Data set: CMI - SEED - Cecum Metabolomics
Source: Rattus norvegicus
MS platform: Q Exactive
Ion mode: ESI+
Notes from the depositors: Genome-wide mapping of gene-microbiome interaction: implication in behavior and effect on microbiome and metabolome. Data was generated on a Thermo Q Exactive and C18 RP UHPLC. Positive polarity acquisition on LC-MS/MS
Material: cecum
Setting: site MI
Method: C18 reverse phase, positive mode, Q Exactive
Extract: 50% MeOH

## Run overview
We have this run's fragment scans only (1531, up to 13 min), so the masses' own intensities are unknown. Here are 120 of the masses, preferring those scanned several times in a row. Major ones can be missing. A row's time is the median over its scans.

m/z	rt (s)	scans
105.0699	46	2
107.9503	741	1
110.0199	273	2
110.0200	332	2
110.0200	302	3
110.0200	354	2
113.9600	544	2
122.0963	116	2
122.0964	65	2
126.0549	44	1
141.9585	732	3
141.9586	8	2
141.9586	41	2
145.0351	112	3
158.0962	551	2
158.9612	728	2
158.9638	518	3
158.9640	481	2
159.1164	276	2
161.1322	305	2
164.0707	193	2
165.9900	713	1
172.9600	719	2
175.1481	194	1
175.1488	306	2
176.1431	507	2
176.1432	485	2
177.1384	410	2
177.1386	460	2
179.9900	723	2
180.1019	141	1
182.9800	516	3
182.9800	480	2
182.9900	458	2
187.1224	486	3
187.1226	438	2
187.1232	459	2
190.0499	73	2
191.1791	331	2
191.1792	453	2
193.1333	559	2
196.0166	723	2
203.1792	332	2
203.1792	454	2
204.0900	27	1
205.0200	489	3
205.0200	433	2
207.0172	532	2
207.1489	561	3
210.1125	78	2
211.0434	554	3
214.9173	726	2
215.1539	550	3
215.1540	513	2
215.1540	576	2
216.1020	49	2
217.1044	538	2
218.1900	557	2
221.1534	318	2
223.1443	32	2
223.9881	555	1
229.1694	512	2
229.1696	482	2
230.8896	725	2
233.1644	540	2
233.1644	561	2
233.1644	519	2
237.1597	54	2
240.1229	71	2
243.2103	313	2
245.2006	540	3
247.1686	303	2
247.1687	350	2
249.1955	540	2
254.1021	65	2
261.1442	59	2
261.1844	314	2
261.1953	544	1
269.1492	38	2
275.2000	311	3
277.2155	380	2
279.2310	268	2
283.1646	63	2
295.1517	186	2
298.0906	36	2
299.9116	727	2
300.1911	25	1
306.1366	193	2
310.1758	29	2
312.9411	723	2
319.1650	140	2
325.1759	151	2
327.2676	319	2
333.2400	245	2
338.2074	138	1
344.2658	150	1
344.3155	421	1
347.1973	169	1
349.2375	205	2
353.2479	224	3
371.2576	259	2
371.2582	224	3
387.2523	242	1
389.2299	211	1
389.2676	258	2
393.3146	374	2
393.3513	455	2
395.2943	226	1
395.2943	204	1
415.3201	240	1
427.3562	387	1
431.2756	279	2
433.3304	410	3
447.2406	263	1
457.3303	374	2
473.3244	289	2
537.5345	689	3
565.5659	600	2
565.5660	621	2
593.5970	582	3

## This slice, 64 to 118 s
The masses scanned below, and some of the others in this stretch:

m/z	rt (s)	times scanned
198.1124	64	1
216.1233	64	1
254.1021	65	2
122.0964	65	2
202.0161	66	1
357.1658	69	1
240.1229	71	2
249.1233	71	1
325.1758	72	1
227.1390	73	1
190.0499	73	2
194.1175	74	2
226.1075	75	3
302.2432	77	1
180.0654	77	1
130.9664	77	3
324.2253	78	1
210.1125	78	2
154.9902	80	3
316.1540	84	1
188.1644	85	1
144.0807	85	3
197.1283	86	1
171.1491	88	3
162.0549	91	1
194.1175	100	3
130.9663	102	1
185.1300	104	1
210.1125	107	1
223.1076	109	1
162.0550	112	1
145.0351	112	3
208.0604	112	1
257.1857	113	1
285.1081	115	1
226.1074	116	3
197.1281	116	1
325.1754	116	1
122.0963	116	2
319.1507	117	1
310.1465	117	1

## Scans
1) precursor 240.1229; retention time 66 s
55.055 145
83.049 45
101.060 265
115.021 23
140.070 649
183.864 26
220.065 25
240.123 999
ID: Ion formula C12H18NO4+; adduct and structure open. Confidence 0.99.
Peak assignments: 240.123 C12H18NO4+ (precursor) | 140.070 C7H10NO2+ | 101.060 C5H9O2+ | 83.049 C5H7O+ | 55.055 C4H7+
Candidates for C12H17NO4 [M+H]+, with the chance of each: CCc1c(O)c(=O)ccn1CCCCC(=O)O (in silico): 0.17 | other: 0.83

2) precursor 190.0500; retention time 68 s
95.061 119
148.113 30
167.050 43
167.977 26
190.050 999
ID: Ion formula probably C10H8NO3+. A better scan would help confirm this.

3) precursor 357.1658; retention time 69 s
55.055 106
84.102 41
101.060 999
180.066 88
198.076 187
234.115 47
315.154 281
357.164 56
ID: Neutral losses: C2H2O to 315.154. Fragments with one fitting formula: 101.060 C5H9O2+, 55.055 C4H7+. Tentative formulas, best first: C16H25N2O7+ 0.30. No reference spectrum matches.

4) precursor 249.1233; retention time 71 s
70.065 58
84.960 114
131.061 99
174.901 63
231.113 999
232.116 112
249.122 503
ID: Ion formula probably C13H17N2O3+. Confidence 0.81.
Peak assignments: 249.122 C13H17N2O3+ (precursor) | 231.113 C13H15N2O2+ | 131.061 C8H7N2+ | 70.065 C4H8N+

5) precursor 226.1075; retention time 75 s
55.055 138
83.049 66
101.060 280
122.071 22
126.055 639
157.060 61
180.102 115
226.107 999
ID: Ion formula probably C11H16NO4+. Confidence 0.63.
Peak assignments: 226.107 C11H16NO4+ (precursor) | 180.102 C10H14NO2+ | 126.055 C6H8NO2+ | 101.060 C5H9O2+ | 83.049 C5H7O+ | 55.055 C4H7+
Candidates for C11H15NO4 [M+H]+, with the chance of each: 5-(3-hydroxy-2-methyl-4-oxo-1-pyridinyl)pentanoic acid, Cc1c(O)c(=O)ccn1CCCCC(=O)O: 0.35 | other: 0.65

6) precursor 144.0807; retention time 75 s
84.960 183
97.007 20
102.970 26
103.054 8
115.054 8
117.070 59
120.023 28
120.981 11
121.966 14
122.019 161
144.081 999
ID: Ion formula probably C10H10N+. The call may need more than this one scan.

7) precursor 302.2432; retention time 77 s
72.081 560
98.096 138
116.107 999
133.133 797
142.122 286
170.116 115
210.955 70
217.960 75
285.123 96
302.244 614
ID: Ion C15H32N3O3+, likely [M+H]+ of C15H31N3O3; structure open. Confidence 0.84. Class: Carboxylic acids and derivatives.
Peak assignments: 302.244 C15H32N3O3+ (precursor) | 142.122 C8H16NO+ | 133.133 C6H17N2O+ | 116.107 C6H14NO+ | 98.096 C6H12N+ | 72.081 C4H10N+

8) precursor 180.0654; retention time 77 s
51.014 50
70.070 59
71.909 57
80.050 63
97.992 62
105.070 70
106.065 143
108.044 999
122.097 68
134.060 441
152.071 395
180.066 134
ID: Ion formula C9H10NO3+; adduct and structure open. Confidence 1.00.
Peak assignments: 180.066 C9H10NO3+ (precursor) | 152.071 C8H10NO2+ | 134.060 C8H8NO+ | 108.044 C6H6NO+ | 106.065 C7H8N+ | 105.070 C8H9+ | 80.050 C5H6N+
Candidates, with the chance of each: 2-[2-formyl-5-(hydroxymethyl)pyrrol-1-yl]propanoic acid, CC(C(=O)O)n1c(C=O)ccc1CO as [M+H-H2O]+ (in silico): 0.17 | CC1C(=O)OCc2ccc(C=O)n21 as [M+H]+: 0.04 | other: 0.79

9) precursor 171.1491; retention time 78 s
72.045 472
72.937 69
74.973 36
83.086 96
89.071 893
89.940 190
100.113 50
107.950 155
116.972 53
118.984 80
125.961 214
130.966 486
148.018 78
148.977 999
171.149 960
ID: Ion formula probably C9H19N2O+.

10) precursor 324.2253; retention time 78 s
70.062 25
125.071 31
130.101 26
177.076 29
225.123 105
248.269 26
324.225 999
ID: Elutes with scan 7, and the two masses fit one molecule, C15H31N3O3, as [M+H]+ there and [M+Na]+ here. That would make the ion C15H31N3NaO3+.

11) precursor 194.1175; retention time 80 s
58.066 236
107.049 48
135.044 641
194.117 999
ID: Tentatively (4-carboxyphenyl)methyl-trimethylazanium, C[N+](C)(C)Cc1ccc(C(=O)O)cc1 (C11H16NO2, [M]+). Confidence 0.58.
Peak assignments: 194.117 C11H16NO2+ (precursor) | 135.044 C8H7O2+ | 107.049 C7H7O+ | 58.066 C3H8N+
Candidates for C11H16NO2 [M]+, with the chance of each: (4-carboxyphenyl)methyl-trimethylazanium, C[N+](C)(C)Cc1ccc(C(=O)O)cc1: 0.58 | (3-carboxyphenyl)methyl-trimethylazanium, C[N+](C)(C)Cc1cccc(C(=O)O)c1: 0.06 | other: 0.36

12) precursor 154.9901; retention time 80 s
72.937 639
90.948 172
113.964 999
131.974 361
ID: Reads as inorganic or metal-containing ion. Confidence 0.80.

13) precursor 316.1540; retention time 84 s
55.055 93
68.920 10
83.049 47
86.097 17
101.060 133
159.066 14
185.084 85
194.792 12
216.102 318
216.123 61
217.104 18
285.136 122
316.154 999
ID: Ion formula C18H22NO4+; adduct and structure open. Confidence 0.98.
Peak assignments: 316.154 C18H22NO4+ (precursor) | 285.136 C17H19NO3+• | 216.123 C10H18NO4+ | 216.102 C13H14NO2+ | 185.084 C12H11NO+• | 159.066 C7H11O4+ | 101.060 C5H9O2+ | 86.097 C5H12N+ | 83.049 C5H7O+ | 55.055 C4H7+

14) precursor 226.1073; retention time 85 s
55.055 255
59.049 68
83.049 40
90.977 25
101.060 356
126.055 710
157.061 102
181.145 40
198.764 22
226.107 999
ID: Ion formula probably C11H16NO4+. Confidence 0.63.
Peak assignments: 226.107 C11H16NO4+ (precursor) | 126.055 C6H8NO2+ | 101.060 C5H9O2+ | 83.049 C5H7O+ | 59.049 C3H7O+ | 55.055 C4H7+
Candidates for C11H15NO4 [M+H]+, with the chance of each: 5-(3-hydroxy-2-methyl-4-oxo-1-pyridinyl)pentanoic acid, Cc1c(O)c(=O)ccn1CCCCC(=O)O: 0.35 | other: 0.65

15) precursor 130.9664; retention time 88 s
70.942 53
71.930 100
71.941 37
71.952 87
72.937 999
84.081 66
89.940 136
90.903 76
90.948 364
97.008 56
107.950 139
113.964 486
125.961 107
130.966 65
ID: Reads as inorganic or metal-containing ion. Confidence 0.80.

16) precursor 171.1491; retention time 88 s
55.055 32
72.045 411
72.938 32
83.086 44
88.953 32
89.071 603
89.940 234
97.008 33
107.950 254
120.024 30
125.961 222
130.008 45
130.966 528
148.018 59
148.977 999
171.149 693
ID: Ion formula probably C9H19N2O+. Much of the strong signal is not assigned to this ion.

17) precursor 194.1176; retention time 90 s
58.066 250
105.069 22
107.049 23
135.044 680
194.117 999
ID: Tentatively (4-carboxyphenyl)methyl-trimethylazanium, C[N+](C)(C)Cc1ccc(C(=O)O)cc1 (C11H16NO2, [M]+). Confidence 0.58.
Peak assignments: 194.117 C11H16NO2+ (precursor) | 135.044 C8H7O2+ | 58.066 C3H8N+
Candidates for C11H16NO2 [M]+, with the chance of each: (4-carboxyphenyl)methyl-trimethylazanium, C[N+](C)(C)Cc1ccc(C(=O)O)cc1: 0.58 | (3-carboxyphenyl)methyl-trimethylazanium, C[N+](C)(C)Cc1cccc(C(=O)O)c1: 0.06 | other: 0.36

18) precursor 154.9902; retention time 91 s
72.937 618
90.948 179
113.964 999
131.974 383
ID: Reads as inorganic or metal-containing ion. Confidence 0.80.

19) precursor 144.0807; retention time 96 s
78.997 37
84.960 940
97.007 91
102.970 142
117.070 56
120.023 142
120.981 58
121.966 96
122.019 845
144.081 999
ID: Ion formula probably C10H10N+. The call may need more than this one scan. Much of the strong signal is not assigned to this ion.

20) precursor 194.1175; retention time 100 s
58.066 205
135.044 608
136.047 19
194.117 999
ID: Ion C11H16NO2+, likely [M+H]+ of C11H15NO2; structure open. Confidence 0.90.
Peak assignments: 194.117 C11H16NO2+ (precursor) | 135.044 C8H7O2+ | 58.066 C3H8N+
Candidates for C11H15NO2 [M+H]+, with the chance of each: 1,3-Benzodioxolylbutanamine, CCC(N)Cc1ccc2c(c1)OCO2: 0.20 | 3-[[ethyl(methyl)amino]methyl]benzoic acid, CCN(C)Cc1cccc(C(=O)O)c1: 0.05 | other: 0.75

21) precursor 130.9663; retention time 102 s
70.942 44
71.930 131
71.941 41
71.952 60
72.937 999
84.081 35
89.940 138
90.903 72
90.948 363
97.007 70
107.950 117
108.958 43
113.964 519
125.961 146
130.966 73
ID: Reads as inorganic or metal-containing ion. Confidence 0.80.

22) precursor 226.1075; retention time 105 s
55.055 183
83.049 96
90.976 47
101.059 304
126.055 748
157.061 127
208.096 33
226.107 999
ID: Ion formula probably C11H16NO4+. Confidence 0.63.
Peak assignments: 226.107 C11H16NO4+ (precursor) | 208.096 C11H14NO3+ | 126.055 C6H8NO2+ | 101.059 C5H9O2+ | 83.049 C5H7O+ | 55.055 C4H7+
Candidates for C11H15NO4 [M+H]+, with the chance of each: 5-(3-hydroxy-2-methyl-4-oxo-1-pyridinyl)pentanoic acid, Cc1c(O)c(=O)ccn1CCCCC(=O)O: 0.35 | other: 0.65

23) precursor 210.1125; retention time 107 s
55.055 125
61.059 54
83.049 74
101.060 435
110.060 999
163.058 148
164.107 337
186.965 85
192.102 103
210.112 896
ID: Ion C11H16NO3+, likely [M+H]+ of C11H15NO3; structure open. Confidence 0.72.
Peak assignments: 210.112 C11H16NO3+ (precursor) | 192.102 C11H14NO2+ | 164.107 C10H14NO+ | 110.060 C6H8NO+ | 101.060 C5H9O2+ | 83.049 C5H7O+ | 55.055 C4H7+

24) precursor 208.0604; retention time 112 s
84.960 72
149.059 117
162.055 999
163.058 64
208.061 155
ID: Ion C10H10NO4+, likely [M+H]+ of C10H9NO4; structure open. Confidence 0.92.
Peak assignments: 208.061 C10H10NO4+ (precursor) | 162.055 C9H8NO2+ | 149.059 C9H9O2+

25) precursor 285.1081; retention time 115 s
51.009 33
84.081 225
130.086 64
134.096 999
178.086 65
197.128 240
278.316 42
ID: Tentative formulas, best first: C12H17N2O6+ 0.72. The first would be C12H16N2O6 as [M+H]+. Under C12H17N2O6+: fragment formulas: 197.128 C10H17N2O2+, 178.086 C10H12NO2+, 134.096 C9H12N+, 130.086 C6H12NO2+, 84.081 C5H10N+. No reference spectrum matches.

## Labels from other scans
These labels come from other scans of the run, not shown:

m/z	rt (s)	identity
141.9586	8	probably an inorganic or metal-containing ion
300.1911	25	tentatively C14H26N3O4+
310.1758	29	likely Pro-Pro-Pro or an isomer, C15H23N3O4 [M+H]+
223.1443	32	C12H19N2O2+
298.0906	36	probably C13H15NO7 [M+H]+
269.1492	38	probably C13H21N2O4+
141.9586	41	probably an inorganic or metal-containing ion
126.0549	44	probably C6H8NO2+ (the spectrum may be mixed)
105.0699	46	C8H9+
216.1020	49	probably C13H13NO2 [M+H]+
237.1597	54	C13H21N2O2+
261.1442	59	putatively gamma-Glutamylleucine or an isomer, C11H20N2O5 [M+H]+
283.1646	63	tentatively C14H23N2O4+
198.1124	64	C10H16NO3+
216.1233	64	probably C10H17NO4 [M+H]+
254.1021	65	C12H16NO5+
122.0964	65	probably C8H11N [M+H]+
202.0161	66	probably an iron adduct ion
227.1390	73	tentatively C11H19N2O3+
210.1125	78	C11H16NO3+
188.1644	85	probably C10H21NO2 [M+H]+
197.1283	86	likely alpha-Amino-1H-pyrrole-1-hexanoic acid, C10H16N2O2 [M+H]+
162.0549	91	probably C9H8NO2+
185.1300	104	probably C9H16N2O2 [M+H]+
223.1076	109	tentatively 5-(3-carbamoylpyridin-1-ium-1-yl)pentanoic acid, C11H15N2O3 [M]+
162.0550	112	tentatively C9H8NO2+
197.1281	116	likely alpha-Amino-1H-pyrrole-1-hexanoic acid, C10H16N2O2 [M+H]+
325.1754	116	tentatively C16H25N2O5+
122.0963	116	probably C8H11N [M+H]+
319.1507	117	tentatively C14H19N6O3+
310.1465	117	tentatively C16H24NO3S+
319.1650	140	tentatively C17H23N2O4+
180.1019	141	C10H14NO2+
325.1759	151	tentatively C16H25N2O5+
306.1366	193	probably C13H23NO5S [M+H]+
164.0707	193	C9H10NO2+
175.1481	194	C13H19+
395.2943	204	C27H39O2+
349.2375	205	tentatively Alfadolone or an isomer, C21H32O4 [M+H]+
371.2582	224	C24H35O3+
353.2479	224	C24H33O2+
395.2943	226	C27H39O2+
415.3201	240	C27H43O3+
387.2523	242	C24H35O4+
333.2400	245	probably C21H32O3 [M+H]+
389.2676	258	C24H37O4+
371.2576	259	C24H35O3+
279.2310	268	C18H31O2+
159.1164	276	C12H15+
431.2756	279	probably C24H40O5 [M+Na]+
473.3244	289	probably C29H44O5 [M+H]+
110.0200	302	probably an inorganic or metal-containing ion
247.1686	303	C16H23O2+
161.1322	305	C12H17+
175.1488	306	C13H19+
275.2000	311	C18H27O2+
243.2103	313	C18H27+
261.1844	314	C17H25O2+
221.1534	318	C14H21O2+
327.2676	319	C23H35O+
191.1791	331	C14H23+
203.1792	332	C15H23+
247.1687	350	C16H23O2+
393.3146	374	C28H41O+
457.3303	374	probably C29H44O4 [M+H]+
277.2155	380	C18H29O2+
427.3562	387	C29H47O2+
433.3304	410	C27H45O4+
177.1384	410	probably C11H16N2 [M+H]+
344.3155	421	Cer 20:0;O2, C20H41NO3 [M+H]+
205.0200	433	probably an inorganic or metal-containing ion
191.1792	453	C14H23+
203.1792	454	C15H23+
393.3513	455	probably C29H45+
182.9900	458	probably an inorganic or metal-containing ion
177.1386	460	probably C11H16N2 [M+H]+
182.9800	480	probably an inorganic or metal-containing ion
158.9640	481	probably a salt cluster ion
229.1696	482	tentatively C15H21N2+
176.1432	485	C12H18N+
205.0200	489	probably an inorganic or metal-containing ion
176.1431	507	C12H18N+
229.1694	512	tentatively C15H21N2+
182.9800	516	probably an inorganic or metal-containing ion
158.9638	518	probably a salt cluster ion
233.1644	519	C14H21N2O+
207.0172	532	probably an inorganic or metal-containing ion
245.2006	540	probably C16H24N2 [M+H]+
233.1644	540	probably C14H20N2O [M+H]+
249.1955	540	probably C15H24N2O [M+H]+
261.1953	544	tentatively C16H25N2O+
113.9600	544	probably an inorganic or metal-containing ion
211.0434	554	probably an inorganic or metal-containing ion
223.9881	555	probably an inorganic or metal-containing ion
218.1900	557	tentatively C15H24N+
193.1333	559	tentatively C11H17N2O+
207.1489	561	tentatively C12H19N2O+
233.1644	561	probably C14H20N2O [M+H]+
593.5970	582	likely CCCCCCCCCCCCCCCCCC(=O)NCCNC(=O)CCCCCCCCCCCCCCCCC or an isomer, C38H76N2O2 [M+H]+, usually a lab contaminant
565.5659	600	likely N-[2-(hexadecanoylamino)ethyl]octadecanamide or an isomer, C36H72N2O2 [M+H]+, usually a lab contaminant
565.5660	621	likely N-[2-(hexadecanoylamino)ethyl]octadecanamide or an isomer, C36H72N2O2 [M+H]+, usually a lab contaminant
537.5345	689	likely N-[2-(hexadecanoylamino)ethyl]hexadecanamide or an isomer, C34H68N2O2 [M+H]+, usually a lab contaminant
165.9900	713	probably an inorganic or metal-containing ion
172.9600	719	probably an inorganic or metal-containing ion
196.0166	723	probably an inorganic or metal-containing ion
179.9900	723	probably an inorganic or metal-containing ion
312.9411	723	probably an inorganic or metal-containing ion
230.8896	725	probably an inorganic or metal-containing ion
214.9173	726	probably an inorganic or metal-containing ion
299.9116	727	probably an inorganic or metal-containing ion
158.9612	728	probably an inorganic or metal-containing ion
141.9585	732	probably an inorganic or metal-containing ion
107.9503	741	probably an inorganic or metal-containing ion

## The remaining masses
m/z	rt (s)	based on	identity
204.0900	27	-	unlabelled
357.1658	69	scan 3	unlabelled
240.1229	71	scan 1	C12H18NO4+
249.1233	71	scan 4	tentatively C13H17N2O3+
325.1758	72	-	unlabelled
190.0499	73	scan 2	tentatively C10H8NO3+
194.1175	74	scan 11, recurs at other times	tentatively (4-carboxyphenyl)methyl-trimethylazanium, C11H16NO2 [M]+, usually a lab contaminant (perhaps background, or a peak's tail)
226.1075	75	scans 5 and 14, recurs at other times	tentatively C11H16NO4+ (perhaps background, or a peak's tail)
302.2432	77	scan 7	probably C15H31N3O3 [M+H]+
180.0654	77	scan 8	C9H10NO3+
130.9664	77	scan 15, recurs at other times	probably an inorganic or metal-containing ion (perhaps background, or a peak's tail)
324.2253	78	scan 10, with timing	probably [M+Na]+ of the molecule that gives 302.2432 (C15H31N3O3)
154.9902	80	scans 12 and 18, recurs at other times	probably an inorganic or metal-containing ion (perhaps background, or a peak's tail)
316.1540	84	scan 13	C18H22NO4+
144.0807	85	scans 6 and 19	tentatively C10H10N+
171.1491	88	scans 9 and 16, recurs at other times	tentatively C9H19N2O+ (perhaps background, or a peak's tail)
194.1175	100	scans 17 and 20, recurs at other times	tentatively (4-carboxyphenyl)methyl-trimethylazanium, C11H16NO2 [M]+, usually a lab contaminant (perhaps background, or a peak's tail)
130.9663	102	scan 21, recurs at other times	probably an inorganic or metal-containing ion (perhaps background, or a peak's tail)
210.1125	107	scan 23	probably C11H15NO3 [M+H]+
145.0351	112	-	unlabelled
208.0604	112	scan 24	probably C10H9NO4 [M+H]+
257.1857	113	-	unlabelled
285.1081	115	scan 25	unlabelled
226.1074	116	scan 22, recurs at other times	tentatively C11H16NO4+ (perhaps background, or a peak's tail)
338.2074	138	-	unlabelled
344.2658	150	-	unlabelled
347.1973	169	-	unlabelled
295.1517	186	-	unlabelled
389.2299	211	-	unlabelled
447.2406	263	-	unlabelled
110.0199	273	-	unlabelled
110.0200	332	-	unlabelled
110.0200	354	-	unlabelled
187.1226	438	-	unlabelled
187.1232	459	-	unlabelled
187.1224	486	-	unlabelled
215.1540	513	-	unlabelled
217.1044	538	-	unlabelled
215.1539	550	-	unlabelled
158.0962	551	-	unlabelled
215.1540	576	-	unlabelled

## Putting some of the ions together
- At 77 s, 2 masses probably come from one molecule, C15H31N3O3: 302.2432 [M+H]+ and 324.2253 [M+Na]+.